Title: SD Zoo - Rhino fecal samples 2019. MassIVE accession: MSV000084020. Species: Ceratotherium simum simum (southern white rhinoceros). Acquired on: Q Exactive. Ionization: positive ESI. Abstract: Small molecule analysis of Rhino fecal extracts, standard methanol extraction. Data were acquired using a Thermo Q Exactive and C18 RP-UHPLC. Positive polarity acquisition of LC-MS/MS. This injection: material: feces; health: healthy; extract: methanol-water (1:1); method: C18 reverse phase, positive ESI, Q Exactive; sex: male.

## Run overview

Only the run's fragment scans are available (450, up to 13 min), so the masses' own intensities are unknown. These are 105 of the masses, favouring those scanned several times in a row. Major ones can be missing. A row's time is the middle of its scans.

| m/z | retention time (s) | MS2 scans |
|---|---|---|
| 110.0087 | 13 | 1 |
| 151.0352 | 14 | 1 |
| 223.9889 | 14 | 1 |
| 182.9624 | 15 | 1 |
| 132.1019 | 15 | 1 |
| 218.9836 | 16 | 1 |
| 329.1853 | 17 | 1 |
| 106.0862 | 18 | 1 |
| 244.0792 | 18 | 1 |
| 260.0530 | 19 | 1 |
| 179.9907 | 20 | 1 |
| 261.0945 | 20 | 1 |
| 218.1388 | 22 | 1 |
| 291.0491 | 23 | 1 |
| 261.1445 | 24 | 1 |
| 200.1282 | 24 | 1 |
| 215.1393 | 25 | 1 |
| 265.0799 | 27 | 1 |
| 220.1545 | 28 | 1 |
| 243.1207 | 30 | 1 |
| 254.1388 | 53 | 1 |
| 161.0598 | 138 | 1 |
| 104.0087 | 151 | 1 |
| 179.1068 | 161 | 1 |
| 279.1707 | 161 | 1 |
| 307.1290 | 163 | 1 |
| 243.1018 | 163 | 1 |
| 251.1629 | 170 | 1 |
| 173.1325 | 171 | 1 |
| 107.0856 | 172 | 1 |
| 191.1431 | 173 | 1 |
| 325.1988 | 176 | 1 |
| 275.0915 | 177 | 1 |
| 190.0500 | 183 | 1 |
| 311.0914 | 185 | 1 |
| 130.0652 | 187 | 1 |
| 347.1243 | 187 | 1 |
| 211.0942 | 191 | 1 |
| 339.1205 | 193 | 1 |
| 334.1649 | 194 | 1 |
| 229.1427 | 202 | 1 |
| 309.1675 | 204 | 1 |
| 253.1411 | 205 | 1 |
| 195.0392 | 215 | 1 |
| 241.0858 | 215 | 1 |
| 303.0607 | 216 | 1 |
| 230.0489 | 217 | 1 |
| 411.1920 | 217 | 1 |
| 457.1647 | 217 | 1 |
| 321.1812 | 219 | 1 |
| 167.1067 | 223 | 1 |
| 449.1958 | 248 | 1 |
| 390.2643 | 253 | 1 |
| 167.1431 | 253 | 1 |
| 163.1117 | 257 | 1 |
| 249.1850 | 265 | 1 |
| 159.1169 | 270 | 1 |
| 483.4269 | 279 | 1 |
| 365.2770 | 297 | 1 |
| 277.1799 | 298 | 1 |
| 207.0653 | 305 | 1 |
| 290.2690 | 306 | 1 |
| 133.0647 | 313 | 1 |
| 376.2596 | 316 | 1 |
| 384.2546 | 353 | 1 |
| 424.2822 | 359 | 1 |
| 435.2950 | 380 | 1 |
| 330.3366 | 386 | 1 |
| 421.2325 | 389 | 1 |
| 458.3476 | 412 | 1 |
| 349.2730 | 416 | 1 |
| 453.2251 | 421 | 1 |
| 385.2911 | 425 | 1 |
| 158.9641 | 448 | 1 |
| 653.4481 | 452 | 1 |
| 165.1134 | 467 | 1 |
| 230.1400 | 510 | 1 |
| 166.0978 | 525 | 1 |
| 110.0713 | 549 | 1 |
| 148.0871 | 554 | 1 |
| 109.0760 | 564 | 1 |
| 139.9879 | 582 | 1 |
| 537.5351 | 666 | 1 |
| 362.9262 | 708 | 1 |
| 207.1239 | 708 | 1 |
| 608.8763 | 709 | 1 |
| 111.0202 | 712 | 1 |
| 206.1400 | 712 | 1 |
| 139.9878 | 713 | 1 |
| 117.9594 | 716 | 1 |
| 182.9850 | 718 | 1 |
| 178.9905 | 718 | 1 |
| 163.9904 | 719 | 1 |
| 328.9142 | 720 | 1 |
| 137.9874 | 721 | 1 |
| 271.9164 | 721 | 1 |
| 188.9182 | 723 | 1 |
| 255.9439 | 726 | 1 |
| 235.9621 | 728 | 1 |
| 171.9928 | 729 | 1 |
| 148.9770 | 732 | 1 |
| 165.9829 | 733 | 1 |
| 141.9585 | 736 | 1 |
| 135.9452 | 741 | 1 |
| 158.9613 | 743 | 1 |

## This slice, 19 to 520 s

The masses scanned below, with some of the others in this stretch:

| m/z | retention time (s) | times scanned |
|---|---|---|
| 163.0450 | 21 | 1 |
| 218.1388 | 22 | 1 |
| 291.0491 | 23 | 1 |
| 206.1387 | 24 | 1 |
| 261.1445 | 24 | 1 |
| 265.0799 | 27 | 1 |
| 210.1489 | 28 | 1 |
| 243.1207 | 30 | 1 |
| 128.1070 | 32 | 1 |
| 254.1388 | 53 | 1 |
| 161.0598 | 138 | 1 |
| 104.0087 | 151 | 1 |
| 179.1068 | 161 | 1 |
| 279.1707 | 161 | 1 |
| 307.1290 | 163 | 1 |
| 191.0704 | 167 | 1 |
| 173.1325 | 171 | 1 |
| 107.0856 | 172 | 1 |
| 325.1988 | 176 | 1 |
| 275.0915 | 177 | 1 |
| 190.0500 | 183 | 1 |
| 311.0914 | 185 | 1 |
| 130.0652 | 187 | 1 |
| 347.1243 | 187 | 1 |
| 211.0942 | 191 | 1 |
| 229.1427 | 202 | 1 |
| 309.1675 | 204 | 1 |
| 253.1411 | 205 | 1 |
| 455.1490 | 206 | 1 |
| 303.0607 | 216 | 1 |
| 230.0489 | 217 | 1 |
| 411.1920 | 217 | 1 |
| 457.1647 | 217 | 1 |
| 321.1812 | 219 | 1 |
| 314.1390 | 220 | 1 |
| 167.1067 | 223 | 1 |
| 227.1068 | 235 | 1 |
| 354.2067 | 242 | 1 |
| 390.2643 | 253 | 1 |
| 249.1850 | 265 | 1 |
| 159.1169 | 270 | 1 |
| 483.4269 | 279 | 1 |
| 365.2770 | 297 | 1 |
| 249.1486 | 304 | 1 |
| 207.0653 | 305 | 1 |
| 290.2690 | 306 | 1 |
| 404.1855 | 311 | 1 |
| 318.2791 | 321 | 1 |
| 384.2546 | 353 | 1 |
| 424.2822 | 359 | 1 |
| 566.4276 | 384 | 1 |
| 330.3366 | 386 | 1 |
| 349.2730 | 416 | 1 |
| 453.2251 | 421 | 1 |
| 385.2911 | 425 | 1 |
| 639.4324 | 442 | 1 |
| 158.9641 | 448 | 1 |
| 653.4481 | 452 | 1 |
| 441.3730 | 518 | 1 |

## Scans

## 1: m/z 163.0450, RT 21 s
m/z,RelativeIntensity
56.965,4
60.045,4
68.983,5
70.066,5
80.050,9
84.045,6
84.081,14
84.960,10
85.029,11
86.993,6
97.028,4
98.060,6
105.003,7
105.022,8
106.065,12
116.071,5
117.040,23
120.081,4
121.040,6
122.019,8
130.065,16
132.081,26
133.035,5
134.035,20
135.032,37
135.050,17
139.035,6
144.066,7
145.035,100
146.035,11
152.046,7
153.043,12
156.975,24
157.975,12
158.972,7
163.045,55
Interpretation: Losses from the precursor: H2O to 145.035, CO to 135.050, CH2O2 to 117.040. By mass alone: 130.065 C9H8N+. Possible markers: 130.065 (indole methylene).

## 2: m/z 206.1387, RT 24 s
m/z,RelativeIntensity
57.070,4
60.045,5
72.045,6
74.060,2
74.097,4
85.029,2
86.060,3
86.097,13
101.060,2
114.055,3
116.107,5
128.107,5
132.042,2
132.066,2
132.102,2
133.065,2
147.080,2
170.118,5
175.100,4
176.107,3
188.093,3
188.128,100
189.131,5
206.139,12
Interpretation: Peaks explained: 188.128 C9H18NO3+, 86.097 C5H12N+, 72.045 C3H6NO+. Likely formula C9H19NO4 ([M+H]+, ion C9H20NO4+).
Ranked candidates for C9H19NO4 [M+H]+:
- 0.14 1-butylpiperidine-2,3,4,5-tetrol, CCCCN1CC(O)C(O)C(O)C1O
- 0.86 something else

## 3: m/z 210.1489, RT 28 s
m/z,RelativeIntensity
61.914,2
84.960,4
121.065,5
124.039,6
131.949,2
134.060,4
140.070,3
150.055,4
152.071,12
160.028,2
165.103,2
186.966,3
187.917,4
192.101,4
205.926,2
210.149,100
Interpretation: Assigned ions: 152.071 C8H10NO2+, 140.070 C7H10NO2+, 124.039 C6H6NO2+, 121.065 C8H9O+. Likely formula C12H19NO2 ([M+H]+, ion C12H20NO2+).

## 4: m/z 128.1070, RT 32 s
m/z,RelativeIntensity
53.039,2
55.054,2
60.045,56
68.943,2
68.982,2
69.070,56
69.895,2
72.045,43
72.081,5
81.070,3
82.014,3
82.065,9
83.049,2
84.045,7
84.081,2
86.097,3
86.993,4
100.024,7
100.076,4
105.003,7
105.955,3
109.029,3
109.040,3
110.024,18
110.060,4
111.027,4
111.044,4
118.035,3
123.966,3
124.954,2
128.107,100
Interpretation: Fragments: 69.070 C5H9+, 60.045 C2H6NO+. The ion is C7H14NO+.

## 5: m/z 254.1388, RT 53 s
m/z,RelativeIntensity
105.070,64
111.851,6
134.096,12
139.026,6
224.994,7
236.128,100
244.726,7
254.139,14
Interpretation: Likely formula C13H19NO4 ([M+H]+, ion C13H20NO4+). Likely class: Benzene and substituted derivatives.

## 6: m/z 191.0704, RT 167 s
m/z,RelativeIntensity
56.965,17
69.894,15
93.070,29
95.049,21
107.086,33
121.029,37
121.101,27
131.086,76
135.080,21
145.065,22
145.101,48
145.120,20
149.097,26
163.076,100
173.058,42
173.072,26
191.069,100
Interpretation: The ion is C11H11O3+.

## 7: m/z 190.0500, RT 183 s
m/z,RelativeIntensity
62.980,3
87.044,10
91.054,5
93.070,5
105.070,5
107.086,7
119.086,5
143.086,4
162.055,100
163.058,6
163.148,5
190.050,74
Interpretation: Likely formula C10H7NO3 ([M+H]+, ion C10H8NO3+). Likely class: Quinolines and derivatives.
Ranked candidates for C10H7NO3 [M+H]+:
- 0.50 Kynurenic acid, O=C(O)c1cc(=O)c2ccccc2[nH]1
- 0.07 8-hydroxy-2-quinolinecarboxylic acid, O=C(O)c1ccc2cccc(O)c2n1
- 0.43 something else

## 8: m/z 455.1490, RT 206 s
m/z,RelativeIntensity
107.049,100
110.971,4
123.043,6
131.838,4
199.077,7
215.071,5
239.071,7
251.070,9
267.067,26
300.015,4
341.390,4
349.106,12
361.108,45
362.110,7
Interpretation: Likely formula C28H22O6 ([M+H]+, ion C28H23O6+).
Ranked candidates for C28H22O6 [M+H]+:
- 0.36 Ampelopsin F, Oc1ccc(C2c3c(O)cc(O)cc3C3c4c(O)cc(O)cc4C2C3c2ccc(O)cc2)cc1
- 0.19 Oc1ccc(CC2=C(c3cc(O)cc(O)c3)C(c3ccc(O)cc3)c3c(O)cc(O)cc32)cc1
- 0.17 Pallidol, Oc1ccc(C2c3c(O)cc(O)cc3C3C(c4ccc(O)cc4)c4c(O)cc(O)cc4C23)cc1
- 0.05 Ampelopsin D, Oc1ccc(C=C2c3cc(O)cc(O)c3C(c3cc(O)cc(O)c3)C2c2ccc(O)cc2)cc1
- 0.03 Oc1ccc(C2c3cc(O)cc(O)c3C3C(c4ccc(O)cc4)c4cc(O)cc(O)c4C23)cc1
- 0.20 something else

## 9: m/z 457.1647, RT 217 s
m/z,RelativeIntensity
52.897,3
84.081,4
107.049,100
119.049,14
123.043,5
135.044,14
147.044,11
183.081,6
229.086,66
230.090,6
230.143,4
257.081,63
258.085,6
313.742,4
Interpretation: The ion is C28H25O6+.

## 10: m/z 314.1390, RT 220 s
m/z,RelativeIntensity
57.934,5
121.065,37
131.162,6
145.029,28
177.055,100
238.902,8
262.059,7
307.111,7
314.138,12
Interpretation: Assigned ions: 177.055 C10H9O3+, 145.029 C9H5O2+, 121.065 C8H9O+. The ion is C18H20NO4+. Likely class: Phenols.

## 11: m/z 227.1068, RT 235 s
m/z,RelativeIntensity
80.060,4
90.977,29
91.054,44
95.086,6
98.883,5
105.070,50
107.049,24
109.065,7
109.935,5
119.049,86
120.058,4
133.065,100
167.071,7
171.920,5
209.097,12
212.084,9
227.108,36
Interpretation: The ion is C15H15O2+. Likely class: Stilbenes.

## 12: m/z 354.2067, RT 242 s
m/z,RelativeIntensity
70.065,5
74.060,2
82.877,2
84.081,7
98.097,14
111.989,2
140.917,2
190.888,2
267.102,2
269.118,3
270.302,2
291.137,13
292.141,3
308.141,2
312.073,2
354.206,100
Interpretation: The ion is C22H28NO3+.

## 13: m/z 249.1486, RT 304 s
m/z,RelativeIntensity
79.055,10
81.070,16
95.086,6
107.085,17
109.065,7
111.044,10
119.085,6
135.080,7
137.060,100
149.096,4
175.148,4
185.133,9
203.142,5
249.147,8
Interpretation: The ion is C15H21O3+.

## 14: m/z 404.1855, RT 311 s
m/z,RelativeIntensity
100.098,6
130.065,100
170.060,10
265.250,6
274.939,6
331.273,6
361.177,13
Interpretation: Candidate ion formulas, none certain: C25H26NO4+, score 0.53. By mass alone: 130.065 C9H8N+. Possible markers: 130.065 (indole methylene).

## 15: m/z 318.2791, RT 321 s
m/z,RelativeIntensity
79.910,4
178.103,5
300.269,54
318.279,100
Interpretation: The ion is C21H36NO+.

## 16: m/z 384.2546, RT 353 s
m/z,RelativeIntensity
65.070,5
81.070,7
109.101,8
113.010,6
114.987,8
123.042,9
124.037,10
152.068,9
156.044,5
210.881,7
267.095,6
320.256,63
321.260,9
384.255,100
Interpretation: By mass alone: 109.101 C8H13+, 81.070 C6H9+.

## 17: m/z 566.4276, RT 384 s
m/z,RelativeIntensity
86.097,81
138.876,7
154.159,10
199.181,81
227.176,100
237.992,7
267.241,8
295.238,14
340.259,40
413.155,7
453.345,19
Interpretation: Likely formula C30H55N5O5 ([M+H]+, ion C30H56N5O5+).
Ranked candidates for C30H55N5O5 [M+H]+:
- 0.19 CC(C)CC1NC(=O)C(CC(C)C)NC(=O)C(CC(C)C)NC(=O)C(CC(C)C)NC(=O)C(CC(C)C)NC1=O
- 0.13 Viscumamide, CCC(C)C1NC(=O)C(CC(C)C)NC(=O)C(C(C)CC)NC(=O)C(CC(C)C)NC(=O)C(CC(C)C)NC1=O
- 0.07 Clavatustide C, CCC(C)C1NC(=O)C(CC(C)C)NC(=O)C(CC(C)C)NC(=O)C(CC(C)C)NC(=O)C(C(C)CC)NC1=O
- 0.07 Cyclo-(L-Ile-Leu-Leu-Leu-Leu), CCC(C)C1NC(=O)C(CC(C)C)NC(=O)C(CC(C)C)NC(=O)C(CC(C)C)NC(=O)C(CC(C)C)NC1=O
- 0.54 something else

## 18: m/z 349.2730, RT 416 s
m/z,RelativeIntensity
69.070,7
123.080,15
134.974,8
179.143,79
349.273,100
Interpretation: Fragment formulas: 179.143 C12H19O+, 123.080 C8H11O+. The ion is C22H37O3+.

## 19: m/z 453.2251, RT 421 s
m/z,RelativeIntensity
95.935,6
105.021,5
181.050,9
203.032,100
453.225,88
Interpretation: The ion is C25H34NaO6+.

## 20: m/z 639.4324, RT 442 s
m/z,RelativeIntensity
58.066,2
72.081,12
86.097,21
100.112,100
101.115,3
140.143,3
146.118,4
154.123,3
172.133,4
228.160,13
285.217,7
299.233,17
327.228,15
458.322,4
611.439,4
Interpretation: Likely formula C33H58N4O8 ([M+H]+, ion C33H59N4O8+). Likely class: Peptidomimetics.

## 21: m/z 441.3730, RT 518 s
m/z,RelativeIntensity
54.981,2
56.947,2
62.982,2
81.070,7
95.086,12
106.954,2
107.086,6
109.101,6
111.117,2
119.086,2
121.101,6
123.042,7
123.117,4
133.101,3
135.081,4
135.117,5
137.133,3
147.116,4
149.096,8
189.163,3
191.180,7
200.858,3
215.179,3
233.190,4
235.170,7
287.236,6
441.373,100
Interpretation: Peaks explained: 235.170 C15H23O2+, 149.096 C10H13O+, 95.086 C7H11+. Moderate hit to 11-oxo-alpha-amyrin, CC1CCC2(C)CCC3(C)C(=CC(=O)C4C5(C)CCC(O)C(C)(C)C5CCC43C)C2C1C; C30H48O2 as [M+H]+. The formula is firmer than the structure. (Prenol lipids)

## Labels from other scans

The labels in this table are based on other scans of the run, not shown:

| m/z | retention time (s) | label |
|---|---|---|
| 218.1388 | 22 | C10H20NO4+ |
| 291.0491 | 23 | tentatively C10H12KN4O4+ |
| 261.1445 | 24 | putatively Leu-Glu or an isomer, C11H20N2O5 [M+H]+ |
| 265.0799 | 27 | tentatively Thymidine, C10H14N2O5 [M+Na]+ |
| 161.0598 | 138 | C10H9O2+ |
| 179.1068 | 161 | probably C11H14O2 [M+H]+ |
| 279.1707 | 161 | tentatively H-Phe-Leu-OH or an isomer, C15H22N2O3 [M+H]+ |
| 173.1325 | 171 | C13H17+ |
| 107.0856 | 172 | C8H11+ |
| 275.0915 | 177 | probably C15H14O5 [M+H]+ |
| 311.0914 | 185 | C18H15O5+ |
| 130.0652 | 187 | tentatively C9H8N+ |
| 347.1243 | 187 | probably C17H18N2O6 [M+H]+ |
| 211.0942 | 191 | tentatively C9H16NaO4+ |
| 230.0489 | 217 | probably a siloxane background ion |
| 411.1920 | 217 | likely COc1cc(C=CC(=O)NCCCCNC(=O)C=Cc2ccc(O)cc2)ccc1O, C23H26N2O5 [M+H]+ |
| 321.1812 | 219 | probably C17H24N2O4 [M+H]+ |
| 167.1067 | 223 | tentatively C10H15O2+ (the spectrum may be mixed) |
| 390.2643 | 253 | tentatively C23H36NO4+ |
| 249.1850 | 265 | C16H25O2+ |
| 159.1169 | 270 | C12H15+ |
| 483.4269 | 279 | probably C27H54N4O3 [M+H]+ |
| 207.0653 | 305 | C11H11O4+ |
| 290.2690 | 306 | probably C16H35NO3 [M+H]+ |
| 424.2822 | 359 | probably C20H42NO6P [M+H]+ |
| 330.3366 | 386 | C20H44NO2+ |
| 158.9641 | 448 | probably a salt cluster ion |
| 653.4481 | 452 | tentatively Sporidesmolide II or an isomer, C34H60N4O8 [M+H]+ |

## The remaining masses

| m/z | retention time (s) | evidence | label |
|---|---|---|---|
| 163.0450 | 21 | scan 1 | unknown |
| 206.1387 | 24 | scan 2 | probably C9H19NO4 [M+H]+ |
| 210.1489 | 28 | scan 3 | probably C12H19NO2 [M+H]+ |
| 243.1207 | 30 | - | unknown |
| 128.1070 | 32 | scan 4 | C7H14NO+ |
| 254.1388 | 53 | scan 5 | probably C13H19NO4 [M+H]+ |
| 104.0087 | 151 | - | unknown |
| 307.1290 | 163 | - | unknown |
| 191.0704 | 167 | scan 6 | C11H11O3+ |
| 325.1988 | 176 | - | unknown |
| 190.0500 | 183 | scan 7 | probably C10H7NO3 [M+H]+ |
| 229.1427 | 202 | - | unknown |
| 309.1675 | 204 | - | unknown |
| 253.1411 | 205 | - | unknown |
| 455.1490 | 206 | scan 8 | probably C28H22O6 [M+H]+ |
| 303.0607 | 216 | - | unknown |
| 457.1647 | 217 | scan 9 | C28H25O6+ |
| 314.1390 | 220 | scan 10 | C18H20NO4+ |
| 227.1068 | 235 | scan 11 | C15H15O2+ |
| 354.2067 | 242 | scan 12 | C22H28NO3+ |
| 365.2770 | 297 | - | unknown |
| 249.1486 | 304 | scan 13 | C15H21O3+ |
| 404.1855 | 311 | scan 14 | unknown |
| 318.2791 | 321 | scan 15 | C21H36NO+ |
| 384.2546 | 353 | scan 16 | unknown |
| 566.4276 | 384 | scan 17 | probably C30H55N5O5 [M+H]+ |
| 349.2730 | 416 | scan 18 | C22H37O3+ |
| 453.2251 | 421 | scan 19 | C25H34NaO6+ |
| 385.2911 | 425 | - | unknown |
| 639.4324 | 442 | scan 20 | probably C33H58N4O8 [M+H]+ |
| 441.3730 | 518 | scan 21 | tentatively 11-oxo-alpha-amyrin or an isomer, C30H48O2 [M+H]+ |